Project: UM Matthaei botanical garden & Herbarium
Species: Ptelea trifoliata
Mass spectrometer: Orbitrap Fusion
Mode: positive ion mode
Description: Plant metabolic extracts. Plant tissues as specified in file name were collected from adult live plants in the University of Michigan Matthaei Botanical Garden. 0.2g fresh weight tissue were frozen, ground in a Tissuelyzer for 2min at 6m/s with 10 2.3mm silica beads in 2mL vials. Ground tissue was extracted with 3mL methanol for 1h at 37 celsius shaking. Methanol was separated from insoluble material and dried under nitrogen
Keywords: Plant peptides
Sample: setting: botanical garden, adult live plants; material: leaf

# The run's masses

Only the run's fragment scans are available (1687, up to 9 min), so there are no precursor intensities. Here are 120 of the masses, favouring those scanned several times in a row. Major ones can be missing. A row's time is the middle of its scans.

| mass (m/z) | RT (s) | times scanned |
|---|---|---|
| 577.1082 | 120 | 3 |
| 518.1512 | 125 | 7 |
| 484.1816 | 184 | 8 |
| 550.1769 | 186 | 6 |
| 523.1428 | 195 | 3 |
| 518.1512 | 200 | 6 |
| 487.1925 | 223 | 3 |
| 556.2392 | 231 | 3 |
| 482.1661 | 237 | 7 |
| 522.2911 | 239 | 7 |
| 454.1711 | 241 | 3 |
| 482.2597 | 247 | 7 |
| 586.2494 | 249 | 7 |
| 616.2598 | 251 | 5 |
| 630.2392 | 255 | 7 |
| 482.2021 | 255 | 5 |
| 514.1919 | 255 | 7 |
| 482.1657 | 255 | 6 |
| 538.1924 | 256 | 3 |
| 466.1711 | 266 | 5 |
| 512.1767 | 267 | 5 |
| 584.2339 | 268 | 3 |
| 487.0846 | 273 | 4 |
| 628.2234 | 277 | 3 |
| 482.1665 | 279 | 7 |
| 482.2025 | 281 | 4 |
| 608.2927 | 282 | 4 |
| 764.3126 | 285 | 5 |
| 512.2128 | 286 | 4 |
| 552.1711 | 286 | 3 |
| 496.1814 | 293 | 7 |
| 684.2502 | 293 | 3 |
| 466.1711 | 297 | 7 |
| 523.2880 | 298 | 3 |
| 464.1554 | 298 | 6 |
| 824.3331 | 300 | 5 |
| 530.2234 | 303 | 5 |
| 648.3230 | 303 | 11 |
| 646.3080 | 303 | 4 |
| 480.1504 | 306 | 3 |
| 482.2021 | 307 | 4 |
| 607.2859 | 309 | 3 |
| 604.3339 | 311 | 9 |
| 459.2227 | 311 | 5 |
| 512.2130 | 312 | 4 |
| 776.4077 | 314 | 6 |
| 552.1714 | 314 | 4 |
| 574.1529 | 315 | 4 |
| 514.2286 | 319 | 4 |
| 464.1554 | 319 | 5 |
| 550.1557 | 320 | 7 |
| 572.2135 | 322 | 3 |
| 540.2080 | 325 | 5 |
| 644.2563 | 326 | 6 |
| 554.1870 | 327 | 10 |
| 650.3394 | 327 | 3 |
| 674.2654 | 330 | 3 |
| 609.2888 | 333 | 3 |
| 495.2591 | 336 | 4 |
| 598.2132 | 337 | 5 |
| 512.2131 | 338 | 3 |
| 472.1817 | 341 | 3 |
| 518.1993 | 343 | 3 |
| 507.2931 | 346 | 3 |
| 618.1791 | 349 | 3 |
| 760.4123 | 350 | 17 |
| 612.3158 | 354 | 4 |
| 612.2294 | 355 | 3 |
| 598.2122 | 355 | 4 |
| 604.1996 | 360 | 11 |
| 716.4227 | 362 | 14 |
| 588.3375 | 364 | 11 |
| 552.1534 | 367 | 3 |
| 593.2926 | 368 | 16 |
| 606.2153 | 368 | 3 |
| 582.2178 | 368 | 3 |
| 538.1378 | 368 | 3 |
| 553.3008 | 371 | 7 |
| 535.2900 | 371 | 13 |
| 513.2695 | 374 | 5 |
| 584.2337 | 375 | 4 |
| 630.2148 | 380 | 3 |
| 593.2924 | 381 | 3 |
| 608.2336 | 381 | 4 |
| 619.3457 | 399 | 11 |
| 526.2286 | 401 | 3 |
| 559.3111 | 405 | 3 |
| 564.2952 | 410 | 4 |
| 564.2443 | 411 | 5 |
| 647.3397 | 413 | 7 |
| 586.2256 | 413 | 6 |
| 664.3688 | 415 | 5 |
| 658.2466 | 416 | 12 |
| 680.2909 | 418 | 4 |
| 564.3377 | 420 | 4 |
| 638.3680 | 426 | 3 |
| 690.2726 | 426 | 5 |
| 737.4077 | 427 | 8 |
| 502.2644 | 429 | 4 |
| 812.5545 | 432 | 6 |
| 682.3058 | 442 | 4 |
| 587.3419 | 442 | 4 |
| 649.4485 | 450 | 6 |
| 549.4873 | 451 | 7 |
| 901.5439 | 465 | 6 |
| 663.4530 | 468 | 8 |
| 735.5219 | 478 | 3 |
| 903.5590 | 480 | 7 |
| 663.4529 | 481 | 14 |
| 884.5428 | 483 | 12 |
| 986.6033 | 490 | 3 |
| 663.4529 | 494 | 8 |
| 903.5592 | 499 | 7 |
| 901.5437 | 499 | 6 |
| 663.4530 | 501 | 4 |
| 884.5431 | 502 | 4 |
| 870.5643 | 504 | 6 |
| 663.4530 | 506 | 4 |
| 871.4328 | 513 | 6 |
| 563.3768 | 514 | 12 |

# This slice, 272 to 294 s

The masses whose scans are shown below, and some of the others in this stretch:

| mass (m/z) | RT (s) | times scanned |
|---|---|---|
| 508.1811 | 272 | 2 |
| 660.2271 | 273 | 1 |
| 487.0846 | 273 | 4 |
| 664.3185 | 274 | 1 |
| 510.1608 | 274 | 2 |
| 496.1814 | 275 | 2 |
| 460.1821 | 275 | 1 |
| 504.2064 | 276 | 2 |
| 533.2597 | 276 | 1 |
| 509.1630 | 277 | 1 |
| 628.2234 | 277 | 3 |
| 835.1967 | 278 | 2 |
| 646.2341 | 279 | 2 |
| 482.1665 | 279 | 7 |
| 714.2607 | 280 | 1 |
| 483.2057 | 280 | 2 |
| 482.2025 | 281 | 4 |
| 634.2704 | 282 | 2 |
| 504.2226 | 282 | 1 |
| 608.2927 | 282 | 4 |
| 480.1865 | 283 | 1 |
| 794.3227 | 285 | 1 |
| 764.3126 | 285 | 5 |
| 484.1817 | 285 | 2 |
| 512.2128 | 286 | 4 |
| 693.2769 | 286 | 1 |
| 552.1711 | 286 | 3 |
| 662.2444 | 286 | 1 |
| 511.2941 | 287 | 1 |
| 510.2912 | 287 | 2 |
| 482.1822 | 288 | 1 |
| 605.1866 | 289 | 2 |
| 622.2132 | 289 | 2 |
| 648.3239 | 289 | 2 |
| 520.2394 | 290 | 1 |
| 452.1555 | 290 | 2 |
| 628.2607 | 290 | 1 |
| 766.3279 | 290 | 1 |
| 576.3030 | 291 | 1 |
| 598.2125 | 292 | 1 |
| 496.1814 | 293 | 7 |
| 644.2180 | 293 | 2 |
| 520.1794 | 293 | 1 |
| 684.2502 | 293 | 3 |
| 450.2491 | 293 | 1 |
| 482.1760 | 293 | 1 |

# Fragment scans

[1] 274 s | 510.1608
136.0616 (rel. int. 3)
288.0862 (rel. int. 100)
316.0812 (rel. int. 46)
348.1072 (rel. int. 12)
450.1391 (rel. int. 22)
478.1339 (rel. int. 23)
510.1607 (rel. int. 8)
Formula only (level 4): ion C23H28NO12+; adduct uncertain.
Assigned peaks: m/z 510.1607 C23H28NO12+ (precursor); m/z 478.1339 C22H24NO11+ (CH4O lost); m/z 450.1391 C21H24NO10+ (C2H4O2 lost); m/z 348.1072 C17H18NO7+; m/z 316.0812 C16H14NO6+; m/z 288.0862 C15H14NO5+

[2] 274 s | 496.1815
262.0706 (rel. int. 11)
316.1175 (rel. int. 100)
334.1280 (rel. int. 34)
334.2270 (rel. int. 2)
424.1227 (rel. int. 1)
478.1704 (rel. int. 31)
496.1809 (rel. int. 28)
C23H30NO11+; most likely C23H29NO11 as [M+H]+. No structure assigned. Estimated probability 0.99.
Assigned peaks: m/z 496.1809 C23H30NO11+ (precursor); m/z 478.1704 C23H28NO10+ (H2O lost); m/z 334.1280 C17H20NO6+; m/z 316.1175 C17H18NO5+; m/z 262.0706 C13H12NO5+

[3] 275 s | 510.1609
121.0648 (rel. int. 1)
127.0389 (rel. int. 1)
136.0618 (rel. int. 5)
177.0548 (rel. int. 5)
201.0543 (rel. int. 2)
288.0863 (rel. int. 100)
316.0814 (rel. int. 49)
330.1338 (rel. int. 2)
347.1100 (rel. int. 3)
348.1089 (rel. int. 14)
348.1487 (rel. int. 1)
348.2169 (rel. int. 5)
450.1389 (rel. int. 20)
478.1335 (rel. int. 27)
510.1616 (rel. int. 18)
Formula only (level 4): ion C23H28NO12+; adduct uncertain.
Assigned peaks: m/z 510.1616 C23H28NO12+ (precursor); m/z 478.1335 C22H24NO11+ (CH4O lost); m/z 450.1389 C21H24NO10+ (C2H4O2 lost); m/z 348.1089 C17H18NO7+; m/z 316.0814 C16H14NO6+; m/z 288.0863 C15H14NO5+; m/z 177.0548 C10H9O3+

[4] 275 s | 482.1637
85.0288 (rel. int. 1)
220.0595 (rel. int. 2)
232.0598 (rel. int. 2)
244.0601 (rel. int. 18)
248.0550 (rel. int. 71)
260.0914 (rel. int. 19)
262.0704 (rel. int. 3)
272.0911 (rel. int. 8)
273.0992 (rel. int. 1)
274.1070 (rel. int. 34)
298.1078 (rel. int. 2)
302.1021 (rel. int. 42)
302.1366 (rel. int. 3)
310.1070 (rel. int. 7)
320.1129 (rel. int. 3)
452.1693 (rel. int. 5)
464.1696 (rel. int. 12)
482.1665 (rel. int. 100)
The ion is C20H29NNaO11+. Another ion of the same compound would help confirm this. Estimated probability 0.98.
Assigned peaks: m/z 482.1665 C20H29NNaO11+ (precursor); m/z 310.1070 C18H16NO4+; m/z 302.1366 C15H21NNaO4+; m/z 274.1070 C15H16NO4+; m/z 262.0704 C13H12NO5+; m/z 260.0914 C14H14NO4+; m/z 248.0550 C12H10NO5+; m/z 244.0601 C13H10NO4+

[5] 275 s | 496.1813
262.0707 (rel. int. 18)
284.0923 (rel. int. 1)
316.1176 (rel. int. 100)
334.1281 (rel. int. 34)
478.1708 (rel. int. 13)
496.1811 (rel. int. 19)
The ion is C23H30NO11+. Estimated probability 0.99. Likely class: Quinolines and derivatives.
Assigned peaks: m/z 496.1811 C23H30NO11+ (precursor); m/z 478.1708 C23H28NO10+ (H2O lost); m/z 334.1281 C17H20NO6+; m/z 316.1176 C17H18NO5+; m/z 262.0707 C13H12NO5+

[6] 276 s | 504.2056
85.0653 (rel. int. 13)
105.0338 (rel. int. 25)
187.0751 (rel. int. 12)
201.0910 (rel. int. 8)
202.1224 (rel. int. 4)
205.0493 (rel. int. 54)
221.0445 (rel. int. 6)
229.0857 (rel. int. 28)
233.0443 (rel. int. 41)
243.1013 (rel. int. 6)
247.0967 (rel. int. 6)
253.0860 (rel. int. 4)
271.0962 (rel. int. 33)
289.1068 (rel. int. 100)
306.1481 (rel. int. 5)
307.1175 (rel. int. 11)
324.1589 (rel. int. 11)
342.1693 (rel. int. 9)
C22H34NO12+; most likely C22H30O12 as [M+NH4]+. No structure assigned. Estimated probability 0.94.
Assigned peaks: m/z 342.1693 C20H24NO4+; m/z 324.1589 C20H22NO3+; m/z 307.1175 C16H19O6+; m/z 306.1481 C20H20NO2+; m/z 271.0962 C16H15O4+; m/z 253.0860 C16H13O3+; m/z 247.0967 C14H15O4+; m/z 243.1013 C15H15O3+; m/z 233.0443 C12H9O5+; m/z 229.0857 C14H13O3+; m/z 221.0445 C11H9O5+; m/z 205.0493 C11H9O4+; m/z 201.0910 C13H13O2+; m/z 187.0751 C12H11O2+; m/z 105.0338 C7H5O+; m/z 85.0653 C5H9O+

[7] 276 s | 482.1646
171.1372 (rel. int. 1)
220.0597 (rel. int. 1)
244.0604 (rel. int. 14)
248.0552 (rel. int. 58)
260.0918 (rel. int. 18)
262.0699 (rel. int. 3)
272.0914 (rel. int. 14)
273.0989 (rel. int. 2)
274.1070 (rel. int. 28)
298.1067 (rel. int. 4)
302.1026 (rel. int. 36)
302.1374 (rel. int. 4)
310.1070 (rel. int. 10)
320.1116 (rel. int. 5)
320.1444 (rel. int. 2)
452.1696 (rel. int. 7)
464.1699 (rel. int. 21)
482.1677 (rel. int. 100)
Mass differences fit C6H12O6 to 302.1026. Formula candidates: C22H28NO11+ 0.64. If C22H28NO11+: peaks explained: 320.1116 C16H18NO6+, 302.1374 C17H20NO4+, 302.1026 C16H16NO5+, 298.1067 C17H16NO4+, 274.1070 C15H16NO4+, 272.0914 C15H14NO4+, 262.0699 C13H12NO5+, 260.0918 C14H14NO4+, 248.0552 C12H10NO5+, 244.0604 C13H10NO4+.

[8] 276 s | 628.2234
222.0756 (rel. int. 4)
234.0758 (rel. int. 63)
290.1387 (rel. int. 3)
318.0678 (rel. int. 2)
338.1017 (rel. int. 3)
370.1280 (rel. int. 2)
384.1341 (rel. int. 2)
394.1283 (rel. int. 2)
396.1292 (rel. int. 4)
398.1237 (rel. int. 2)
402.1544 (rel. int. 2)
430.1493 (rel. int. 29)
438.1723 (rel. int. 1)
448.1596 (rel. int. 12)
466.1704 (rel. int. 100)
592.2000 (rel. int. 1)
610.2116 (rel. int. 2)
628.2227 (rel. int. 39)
C28H38NO15+; most likely C28H37NO15 as [M+H]+. No structure assigned. Estimated probability 0.84.
Assigned peaks: m/z 628.2227 C28H38NO15+ (precursor); m/z 466.1704 C22H28NO10+; m/z 448.1596 C22H26NO9+; m/z 430.1493 C22H24NO8+; m/z 396.1292 C18H22NO9+; m/z 234.0758 C12H12NO4+

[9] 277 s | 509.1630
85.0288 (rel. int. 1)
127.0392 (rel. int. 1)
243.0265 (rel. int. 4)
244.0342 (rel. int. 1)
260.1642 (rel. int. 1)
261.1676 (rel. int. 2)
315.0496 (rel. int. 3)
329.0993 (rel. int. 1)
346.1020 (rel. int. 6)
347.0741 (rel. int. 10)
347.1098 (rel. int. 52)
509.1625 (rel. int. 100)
Appears at about the same time as scan 6, and together they fit one molecule, C22H30O12, as [M+NH4]+ there and [M+Na]+ here. So this ion is probably C22H30NaO12+.
Assigned peaks: m/z 509.1625 C22H30NaO12+ (precursor); m/z 347.1098 C16H20NaO7+; m/z 347.0741 C15H16NaO8+; m/z 346.1020 C16H19NaO7+•; m/z 243.0265 C11H8NaO5+

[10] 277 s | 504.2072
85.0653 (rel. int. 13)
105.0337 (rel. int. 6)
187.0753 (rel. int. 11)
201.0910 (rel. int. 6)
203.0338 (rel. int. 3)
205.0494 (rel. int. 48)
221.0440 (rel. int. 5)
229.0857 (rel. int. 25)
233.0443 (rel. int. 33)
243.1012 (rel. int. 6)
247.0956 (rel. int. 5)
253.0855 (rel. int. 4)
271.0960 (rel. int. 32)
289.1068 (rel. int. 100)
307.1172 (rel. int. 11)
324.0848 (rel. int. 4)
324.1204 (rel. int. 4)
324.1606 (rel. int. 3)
C22H34NO12+; most likely C22H30O12 as [M+NH4]+. No structure assigned. Estimated probability 0.94.
Assigned peaks: m/z 307.1172 C16H19O6+; m/z 271.0960 C16H15O4+; m/z 247.0956 C14H15O4+; m/z 243.1012 C15H15O3+; m/z 233.0443 C12H9O5+; m/z 229.0857 C14H13O3+; m/z 221.0440 C11H9O5+; m/z 205.0494 C11H9O4+; m/z 201.0910 C13H13O2+; m/z 187.0753 C12H11O2+; m/z 105.0337 C7H5O+; m/z 85.0653 C5H9O+

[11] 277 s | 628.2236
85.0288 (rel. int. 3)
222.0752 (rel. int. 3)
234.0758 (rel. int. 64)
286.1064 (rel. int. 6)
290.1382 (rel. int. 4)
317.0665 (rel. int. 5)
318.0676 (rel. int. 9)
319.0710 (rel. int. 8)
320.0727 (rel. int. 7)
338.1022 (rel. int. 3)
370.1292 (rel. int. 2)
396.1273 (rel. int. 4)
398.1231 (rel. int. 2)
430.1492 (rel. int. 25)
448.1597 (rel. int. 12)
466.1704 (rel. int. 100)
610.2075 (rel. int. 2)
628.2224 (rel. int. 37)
C28H38NO15+; most likely C28H37NO15 as [M+H]+. No structure assigned. Estimated probability 0.83.
Assigned peaks: m/z 628.2224 C28H38NO15+ (precursor); m/z 466.1704 C22H28NO10+; m/z 448.1597 C22H26NO9+; m/z 430.1492 C22H24NO8+; m/z 318.0676 C8H16NO12+; m/z 317.0665 C16H13O7+; m/z 290.1382 C16H20NO4+; m/z 286.1064 C16H16NO4+; m/z 234.0758 C12H12NO4+

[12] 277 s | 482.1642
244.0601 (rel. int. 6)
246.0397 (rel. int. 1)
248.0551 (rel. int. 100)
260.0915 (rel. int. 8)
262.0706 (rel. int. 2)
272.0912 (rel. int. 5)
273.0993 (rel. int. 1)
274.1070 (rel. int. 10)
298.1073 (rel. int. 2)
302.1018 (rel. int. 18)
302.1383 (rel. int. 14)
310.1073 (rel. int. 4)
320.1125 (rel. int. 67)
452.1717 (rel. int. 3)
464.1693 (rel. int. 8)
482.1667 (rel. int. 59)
C22H28NO11+; most likely C22H27NO11 as [M+H]+. No structure assigned. Estimated probability 0.81.
Assigned peaks: m/z 482.1667 C22H28NO11+ (precursor); m/z 320.1125 C16H18NO6+; m/z 302.1383 C17H20NO4+; m/z 302.1018 C16H16NO5+; m/z 274.1070 C15H16NO4+; m/z 272.0912 C15H14NO4+; m/z 260.0915 C14H14NO4+; m/z 248.0551 C12H10NO5+; m/z 244.0601 C13H10NO4+

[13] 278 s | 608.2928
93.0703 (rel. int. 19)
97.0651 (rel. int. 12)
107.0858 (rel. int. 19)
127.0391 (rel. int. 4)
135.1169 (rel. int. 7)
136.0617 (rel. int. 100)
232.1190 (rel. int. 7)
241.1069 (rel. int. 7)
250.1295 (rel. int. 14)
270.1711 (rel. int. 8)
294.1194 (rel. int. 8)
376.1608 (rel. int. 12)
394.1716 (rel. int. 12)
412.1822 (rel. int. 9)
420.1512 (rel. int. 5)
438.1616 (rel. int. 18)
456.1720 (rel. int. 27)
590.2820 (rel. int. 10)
Best ion formula, uncertain: C27H46NO14+. A better scan would help confirm this. Estimated probability 0.81.
Assigned peaks: m/z 590.2820 C27H44NO13+ (H2O lost); m/z 456.1720 C17H30NO13+; m/z 438.1616 C17H28NO12+; m/z 420.1512 C17H26NO11+; m/z 412.1822 C16H30NO11+; m/z 394.1716 C16H28NO10+; m/z 376.1608 C16H26NO9+; m/z 294.1194 C11H20NO8+; m/z 270.1711 C14H24NO4+; m/z 250.1295 C10H20NO6+; m/z 241.1069 C12H17O5+; m/z 232.1190 C10H18NO5+; m/z 135.1169 C10H15+; m/z 127.0391 C6H7O3+; m/z 107.0858 C8H11+; m/z 97.0651 C6H9O+; m/z 93.0703 C7H9+

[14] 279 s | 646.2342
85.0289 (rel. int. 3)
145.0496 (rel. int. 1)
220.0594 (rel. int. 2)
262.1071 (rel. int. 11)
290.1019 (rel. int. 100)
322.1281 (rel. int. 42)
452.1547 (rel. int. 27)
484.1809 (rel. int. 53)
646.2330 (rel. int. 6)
The ion is C28H40NO16+. Estimated probability 0.97.
Assigned peaks: m/z 646.2330 C28H40NO16+ (precursor); m/z 484.1809 C22H30NO11+; m/z 452.1547 C21H26NO10+; m/z 322.1281 C16H20NO6+; m/z 290.1019 C15H16NO5+; m/z 262.1071 C14H16NO4+

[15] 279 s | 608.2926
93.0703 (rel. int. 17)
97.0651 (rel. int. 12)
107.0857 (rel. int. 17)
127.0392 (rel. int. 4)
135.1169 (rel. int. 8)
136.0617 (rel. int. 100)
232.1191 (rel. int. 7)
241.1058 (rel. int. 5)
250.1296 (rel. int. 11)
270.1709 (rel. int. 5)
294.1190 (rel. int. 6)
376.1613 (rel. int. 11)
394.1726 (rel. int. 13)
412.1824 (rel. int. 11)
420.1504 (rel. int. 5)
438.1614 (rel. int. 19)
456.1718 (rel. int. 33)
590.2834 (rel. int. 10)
Best ion formula, uncertain: C27H46NO14+. A better scan would help confirm this. Estimated probability 0.84.
Assigned peaks: m/z 590.2834 C27H44NO13+ (H2O lost); m/z 456.1718 C17H30NO13+; m/z 438.1614 C17H28NO12+; m/z 420.1504 C17H26NO11+; m/z 412.1824 C16H30NO11+; m/z 394.1726 C16H28NO10+; m/z 376.1613 C16H26NO9+; m/z 294.1190 C11H20NO8+; m/z 270.1709 C14H24NO4+; m/z 250.1296 C10H20NO6+; m/z 232.1191 C10H18NO5+; m/z 135.1169 C10H15+; m/z 107.0857 C8H11+; m/z 97.0651 C6H9O+; m/z 93.0703 C7H9+

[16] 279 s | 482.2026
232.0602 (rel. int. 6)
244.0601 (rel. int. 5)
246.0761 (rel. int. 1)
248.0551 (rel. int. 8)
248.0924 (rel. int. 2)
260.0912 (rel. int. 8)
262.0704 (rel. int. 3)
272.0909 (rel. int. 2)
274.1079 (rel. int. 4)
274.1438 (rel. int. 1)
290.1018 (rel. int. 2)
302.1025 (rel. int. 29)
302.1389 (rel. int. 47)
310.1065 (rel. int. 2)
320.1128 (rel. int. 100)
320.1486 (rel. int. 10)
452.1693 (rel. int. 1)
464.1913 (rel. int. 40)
The ion is C23H32NO10+. Estimated probability 0.99. Likely class: Quinolines and derivatives.
Assigned peaks: m/z 464.1913 C23H30NO9+ (H2O lost); m/z 320.1486 C17H22NO5+; m/z 320.1128 C16H18NO6+; m/z 302.1389 C17H20NO4+; m/z 302.1025 C16H16NO5+; m/z 274.1079 C15H16NO4+; m/z 260.0912 C14H14NO4+; m/z 248.0551 C12H10NO5+; m/z 244.0601 C13H10NO4+; m/z 232.0602 C12H10NO4+

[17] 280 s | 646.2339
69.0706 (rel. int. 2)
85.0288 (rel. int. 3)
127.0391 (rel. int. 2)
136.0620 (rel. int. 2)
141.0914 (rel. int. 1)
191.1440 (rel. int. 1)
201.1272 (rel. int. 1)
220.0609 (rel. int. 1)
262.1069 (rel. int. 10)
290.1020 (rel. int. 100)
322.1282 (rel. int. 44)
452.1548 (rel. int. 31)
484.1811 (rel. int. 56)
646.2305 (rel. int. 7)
The ion is C28H40NO16+. Estimated probability 0.97.
Assigned peaks: m/z 646.2305 C28H40NO16+ (precursor); m/z 484.1811 C22H30NO11+; m/z 452.1548 C21H26NO10+; m/z 322.1282 C16H20NO6+; m/z 290.1020 C15H16NO5+; m/z 262.1069 C14H16NO4+

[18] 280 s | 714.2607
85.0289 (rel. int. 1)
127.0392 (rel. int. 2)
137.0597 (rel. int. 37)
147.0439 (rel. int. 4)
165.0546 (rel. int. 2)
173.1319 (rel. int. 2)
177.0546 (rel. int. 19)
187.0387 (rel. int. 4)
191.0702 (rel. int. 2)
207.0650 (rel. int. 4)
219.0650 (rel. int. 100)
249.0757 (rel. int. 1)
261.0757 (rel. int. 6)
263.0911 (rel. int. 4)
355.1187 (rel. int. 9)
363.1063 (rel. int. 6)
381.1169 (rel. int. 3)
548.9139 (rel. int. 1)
C32H44NO17+; most likely C32H40O17 as [M+NH4]+. No structure assigned. A better scan would help confirm this. Estimated probability 0.79.
Assigned peaks: m/z 363.1063 C18H19O8+; m/z 355.1187 C20H19O6+; m/z 261.0757 C14H13O5+; m/z 219.0650 C12H11O4+; m/z 207.0650 C11H11O4+; m/z 187.0387 C11H7O3+; m/z 177.0546 C10H9O3+; m/z 147.0439 C9H7O2+; m/z 137.0597 C8H9O2+

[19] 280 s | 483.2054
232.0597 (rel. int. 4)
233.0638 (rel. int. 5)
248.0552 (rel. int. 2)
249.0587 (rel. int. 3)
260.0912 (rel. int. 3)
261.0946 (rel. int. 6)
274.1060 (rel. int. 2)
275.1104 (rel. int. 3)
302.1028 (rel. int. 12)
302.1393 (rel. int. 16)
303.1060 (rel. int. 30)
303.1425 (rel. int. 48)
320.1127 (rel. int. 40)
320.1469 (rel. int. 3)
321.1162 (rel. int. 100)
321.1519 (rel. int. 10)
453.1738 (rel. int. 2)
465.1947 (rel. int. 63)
The ion is C23H32NO10+. The selected precursor is its M+1 isotope peak.

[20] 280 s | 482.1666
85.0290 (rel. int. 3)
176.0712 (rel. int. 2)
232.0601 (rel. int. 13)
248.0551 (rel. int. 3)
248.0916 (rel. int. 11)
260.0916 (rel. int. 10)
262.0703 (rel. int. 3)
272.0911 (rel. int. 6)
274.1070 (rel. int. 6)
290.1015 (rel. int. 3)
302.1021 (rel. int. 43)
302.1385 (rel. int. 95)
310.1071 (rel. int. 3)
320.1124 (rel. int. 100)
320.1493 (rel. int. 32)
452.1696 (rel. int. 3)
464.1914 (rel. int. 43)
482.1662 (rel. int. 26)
C22H28NO11+; most likely C22H27NO11 as [M+H]+. No structure assigned. A better scan would help confirm this. Estimated probability 0.80.
Assigned peaks: m/z 482.1662 C22H28NO11+ (precursor); m/z 320.1493 C17H22NO5+; m/z 320.1124 C16H18NO6+; m/z 302.1385 C17H20NO4+; m/z 302.1021 C16H16NO5+; m/z 274.1070 C15H16NO4+; m/z 272.0911 C15H14NO4+; m/z 260.0916 C14H14NO4+; m/z 248.0916 C13H14NO4+; m/z 232.0601 C12H10NO4+

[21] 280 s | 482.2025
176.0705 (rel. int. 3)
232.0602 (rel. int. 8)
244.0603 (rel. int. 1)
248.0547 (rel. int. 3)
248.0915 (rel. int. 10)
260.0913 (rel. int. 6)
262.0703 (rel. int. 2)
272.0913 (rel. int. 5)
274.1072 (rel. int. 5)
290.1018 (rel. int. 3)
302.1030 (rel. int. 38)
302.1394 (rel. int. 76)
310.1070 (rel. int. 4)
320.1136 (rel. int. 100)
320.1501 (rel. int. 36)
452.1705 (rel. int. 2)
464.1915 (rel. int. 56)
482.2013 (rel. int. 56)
The ion is C23H32NO10+. Estimated probability 0.99.
Assigned peaks: m/z 482.2013 C23H32NO10+ (precursor); m/z 464.1915 C23H30NO9+ (H2O lost); m/z 320.1501 C17H22NO5+; m/z 320.1136 C16H18NO6+; m/z 302.1394 C17H20NO4+; m/z 302.1030 C16H16NO5+; m/z 274.1072 C15H16NO4+; m/z 272.0913 C15H14NO4+; m/z 260.0913 C14H14NO4+; m/z 248.0915 C13H14NO4+; m/z 232.0602 C12H10NO4+

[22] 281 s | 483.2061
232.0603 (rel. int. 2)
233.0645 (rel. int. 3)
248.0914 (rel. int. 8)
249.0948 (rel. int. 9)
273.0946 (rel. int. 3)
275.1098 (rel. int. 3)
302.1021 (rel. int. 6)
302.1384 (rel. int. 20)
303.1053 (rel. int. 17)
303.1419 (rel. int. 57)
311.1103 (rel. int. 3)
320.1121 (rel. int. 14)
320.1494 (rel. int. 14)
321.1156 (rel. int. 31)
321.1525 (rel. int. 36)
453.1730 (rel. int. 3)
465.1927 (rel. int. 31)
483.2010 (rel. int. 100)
The ion is C23H32NO10+. The selected precursor is its M+1 isotope peak.

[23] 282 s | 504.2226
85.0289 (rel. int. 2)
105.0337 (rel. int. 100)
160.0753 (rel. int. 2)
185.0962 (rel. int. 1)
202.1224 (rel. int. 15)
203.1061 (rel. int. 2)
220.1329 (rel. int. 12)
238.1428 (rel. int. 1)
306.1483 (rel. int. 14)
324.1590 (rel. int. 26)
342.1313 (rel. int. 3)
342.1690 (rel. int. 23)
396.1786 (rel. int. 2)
C26H34NO9+; most likely C26H33NO9 as [M+H]+. No structure assigned. Estimated probability 0.81.
Assigned peaks: m/z 342.1690 C20H24NO4+; m/z 324.1590 C20H22NO3+; m/z 306.1483 C20H20NO2+; m/z 220.1329 C13H18NO2+; m/z 202.1224 C13H16NO+; m/z 105.0337 C7H5O+

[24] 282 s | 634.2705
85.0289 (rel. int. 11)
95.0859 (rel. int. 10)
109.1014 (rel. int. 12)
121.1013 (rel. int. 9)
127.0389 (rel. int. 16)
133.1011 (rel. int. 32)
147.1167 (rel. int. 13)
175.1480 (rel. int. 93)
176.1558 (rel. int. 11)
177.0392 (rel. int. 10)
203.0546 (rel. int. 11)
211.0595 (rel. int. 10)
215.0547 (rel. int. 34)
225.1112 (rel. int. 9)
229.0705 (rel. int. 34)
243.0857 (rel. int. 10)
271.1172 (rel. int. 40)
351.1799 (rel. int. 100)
C28H44NO15+; most likely C28H40O15 as [M+NH4]+. No structure assigned. Estimated probability 0.77.
Assigned peaks: m/z 351.1799 C19H27O6+; m/z 271.1172 C13H19O6+; m/z 243.0857 C11H15O6+; m/z 229.0705 C10H13O6+; m/z 225.1112 C12H17O4+; m/z 215.0547 C9H11O6+; m/z 211.0595 C10H11O5+; m/z 203.0546 C8H11O6+; m/z 177.0392 C6H9O6+; m/z 176.1558 C13H20+•; m/z 175.1480 C13H19+; m/z 147.1167 C11H15+; m/z 133.1011 C10H13+; m/z 127.0389 C6H7O3+; m/z 121.1013 C9H13+; m/z 109.1014 C8H13+; m/z 95.0859 C7H11+; m/z 85.0289 C4H5O2+

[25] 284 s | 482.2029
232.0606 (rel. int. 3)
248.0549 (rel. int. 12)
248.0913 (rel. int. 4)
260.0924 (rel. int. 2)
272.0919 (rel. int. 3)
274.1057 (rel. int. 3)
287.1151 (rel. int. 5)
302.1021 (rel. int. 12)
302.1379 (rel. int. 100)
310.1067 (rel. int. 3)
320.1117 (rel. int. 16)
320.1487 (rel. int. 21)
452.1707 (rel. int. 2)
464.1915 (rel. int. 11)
C23H32NO10+; most likely C23H31NO10 as [M+H]+. No structure assigned. Estimated probability 0.78.
Assigned peaks: m/z 464.1915 C23H30NO9+ (H2O lost); m/z 320.1487 C17H22NO5+; m/z 320.1117 C16H18NO6+; m/z 302.1379 C17H20NO4+; m/z 302.1021 C16H16NO5+; m/z 248.0913 C13H14NO4+; m/z 248.0549 C12H10NO5+

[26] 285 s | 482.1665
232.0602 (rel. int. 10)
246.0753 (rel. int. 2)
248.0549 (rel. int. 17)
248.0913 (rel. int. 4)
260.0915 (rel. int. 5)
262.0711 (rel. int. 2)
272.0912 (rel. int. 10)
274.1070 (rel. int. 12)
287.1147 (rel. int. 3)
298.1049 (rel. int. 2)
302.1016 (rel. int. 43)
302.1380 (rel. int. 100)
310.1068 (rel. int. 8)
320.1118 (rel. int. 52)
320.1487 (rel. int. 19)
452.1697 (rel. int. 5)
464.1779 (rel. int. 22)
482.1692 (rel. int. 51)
C22H28NO11+; most likely C22H27NO11 as [M+H]+. No structure assigned. Estimated probability 0.83.
Assigned peaks: m/z 482.1692 C22H28NO11+ (precursor); m/z 320.1487 C17H22NO5+; m/z 320.1118 C16H18NO6+; m/z 302.1380 C17H20NO4+; m/z 302.1016 C16H16NO5+; m/z 274.1070 C15H16NO4+; m/z 272.0912 C15H14NO4+; m/z 260.0915 C14H14NO4+; m/z 248.0913 C13H14NO4+; m/z 248.0549 C12H10NO5+; m/z 232.0602 C12H10NO4+

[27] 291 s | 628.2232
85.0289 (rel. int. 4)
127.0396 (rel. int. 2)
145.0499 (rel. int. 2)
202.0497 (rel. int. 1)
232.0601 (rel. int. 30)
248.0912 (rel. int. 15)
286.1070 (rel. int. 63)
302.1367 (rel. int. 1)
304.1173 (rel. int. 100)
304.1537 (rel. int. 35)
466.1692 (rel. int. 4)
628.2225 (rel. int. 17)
C28H38NO15+; most likely C28H37NO15 as [M+H]+. No structure assigned. Estimated probability 0.81. Likely class: Quinolines and derivatives.
Assigned peaks: m/z 628.2225 C28H38NO15+ (precursor); m/z 304.1537 C17H22NO4+; m/z 304.1173 C16H18NO5+; m/z 286.1070 C16H16NO4+; m/z 248.0912 C13H14NO4+; m/z 232.0601 C12H10NO4+
Structure candidates for C28H37NO15 [M+H]+, most likely first: COc1c2c(nc3c4c(ccc13)OCO4)OC(C(C)(C)OC1OC(COC3OC(CO)C(O)C(O)C3O)C(O)C(O)C1O)C2 (in silico) (0.11); something else (0.89)

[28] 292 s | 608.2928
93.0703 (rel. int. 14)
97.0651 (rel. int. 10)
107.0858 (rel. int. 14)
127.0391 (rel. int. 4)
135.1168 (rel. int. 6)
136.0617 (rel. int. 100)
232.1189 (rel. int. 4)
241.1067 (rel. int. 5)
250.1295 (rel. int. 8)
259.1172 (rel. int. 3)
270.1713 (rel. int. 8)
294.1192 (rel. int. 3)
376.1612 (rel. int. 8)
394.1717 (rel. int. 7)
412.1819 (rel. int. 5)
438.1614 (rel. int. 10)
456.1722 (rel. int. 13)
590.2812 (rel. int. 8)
Best ion formula, uncertain: C27H46NO14+. A better scan would help confirm this.

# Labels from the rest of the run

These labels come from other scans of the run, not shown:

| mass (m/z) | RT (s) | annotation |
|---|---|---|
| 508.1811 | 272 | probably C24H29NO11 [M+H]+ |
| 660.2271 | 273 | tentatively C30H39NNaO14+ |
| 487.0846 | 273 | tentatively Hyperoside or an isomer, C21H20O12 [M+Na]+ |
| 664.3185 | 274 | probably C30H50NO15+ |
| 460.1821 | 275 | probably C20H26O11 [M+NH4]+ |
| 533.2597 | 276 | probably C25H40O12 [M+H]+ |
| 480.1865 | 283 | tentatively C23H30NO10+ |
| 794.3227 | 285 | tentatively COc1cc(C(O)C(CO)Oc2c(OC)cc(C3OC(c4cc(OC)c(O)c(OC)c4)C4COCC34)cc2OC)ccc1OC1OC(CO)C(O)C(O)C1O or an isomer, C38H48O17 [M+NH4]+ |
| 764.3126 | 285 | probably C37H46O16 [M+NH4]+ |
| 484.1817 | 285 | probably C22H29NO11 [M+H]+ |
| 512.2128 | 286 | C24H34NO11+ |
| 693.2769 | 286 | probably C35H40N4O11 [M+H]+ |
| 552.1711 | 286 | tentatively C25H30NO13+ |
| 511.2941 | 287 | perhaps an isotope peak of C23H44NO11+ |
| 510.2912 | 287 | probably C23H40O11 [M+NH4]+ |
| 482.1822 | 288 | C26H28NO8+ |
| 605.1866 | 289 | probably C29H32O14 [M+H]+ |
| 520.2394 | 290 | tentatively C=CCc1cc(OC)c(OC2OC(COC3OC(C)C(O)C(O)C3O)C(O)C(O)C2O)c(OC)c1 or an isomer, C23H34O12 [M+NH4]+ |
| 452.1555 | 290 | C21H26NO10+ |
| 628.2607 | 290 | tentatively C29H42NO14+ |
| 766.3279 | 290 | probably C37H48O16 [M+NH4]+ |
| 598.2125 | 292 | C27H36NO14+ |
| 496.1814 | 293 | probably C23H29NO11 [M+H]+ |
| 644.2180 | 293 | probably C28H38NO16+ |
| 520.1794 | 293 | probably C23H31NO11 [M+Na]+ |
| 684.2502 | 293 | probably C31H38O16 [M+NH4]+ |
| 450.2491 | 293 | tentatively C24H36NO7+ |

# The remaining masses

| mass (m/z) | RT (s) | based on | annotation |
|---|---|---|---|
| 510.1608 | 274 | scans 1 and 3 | C23H28NO12+ |
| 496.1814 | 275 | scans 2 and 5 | probably C23H29NO11 [M+H]+ |
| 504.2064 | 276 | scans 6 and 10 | probably C22H30O12 [M+NH4]+ |
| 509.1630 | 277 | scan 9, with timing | probably [M+Na]+ of the molecule that gives 504.2064 (C22H30O12) |
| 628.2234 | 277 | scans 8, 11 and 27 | probably C28H37NO15 [M+H]+ |
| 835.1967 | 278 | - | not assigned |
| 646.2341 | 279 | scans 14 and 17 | C28H40NO16+ |
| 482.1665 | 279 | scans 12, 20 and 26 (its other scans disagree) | probably C22H27NO11 [M+H]+ |
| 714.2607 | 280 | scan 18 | probably C32H40O17 [M+NH4]+ |
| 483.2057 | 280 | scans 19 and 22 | perhaps an isotope peak of C23H32NO10+ |
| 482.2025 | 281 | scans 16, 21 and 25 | probably C23H31NO10 [M+H]+ |
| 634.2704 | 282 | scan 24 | probably C28H40O15 [M+NH4]+ |
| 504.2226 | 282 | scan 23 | probably C26H33NO9 [M+H]+ |
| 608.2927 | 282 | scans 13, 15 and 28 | tentatively C27H46NO14+ |
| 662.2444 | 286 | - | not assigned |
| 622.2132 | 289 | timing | probably [M+NH4]+ of the molecule that gives 605.1866 (C29H32O14) |
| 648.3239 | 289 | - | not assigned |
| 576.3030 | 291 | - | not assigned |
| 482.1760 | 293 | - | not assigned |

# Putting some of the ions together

- At 276 s, 2 masses probably come from one molecule, C22H30O12: 504.2064 [M+NH4]+ and 509.1630 [M+Na]+.
- At 289 s, 2 masses probably come from one molecule, C29H32O14: 605.1866 [M+H]+ and 622.2132 [M+NH4]+.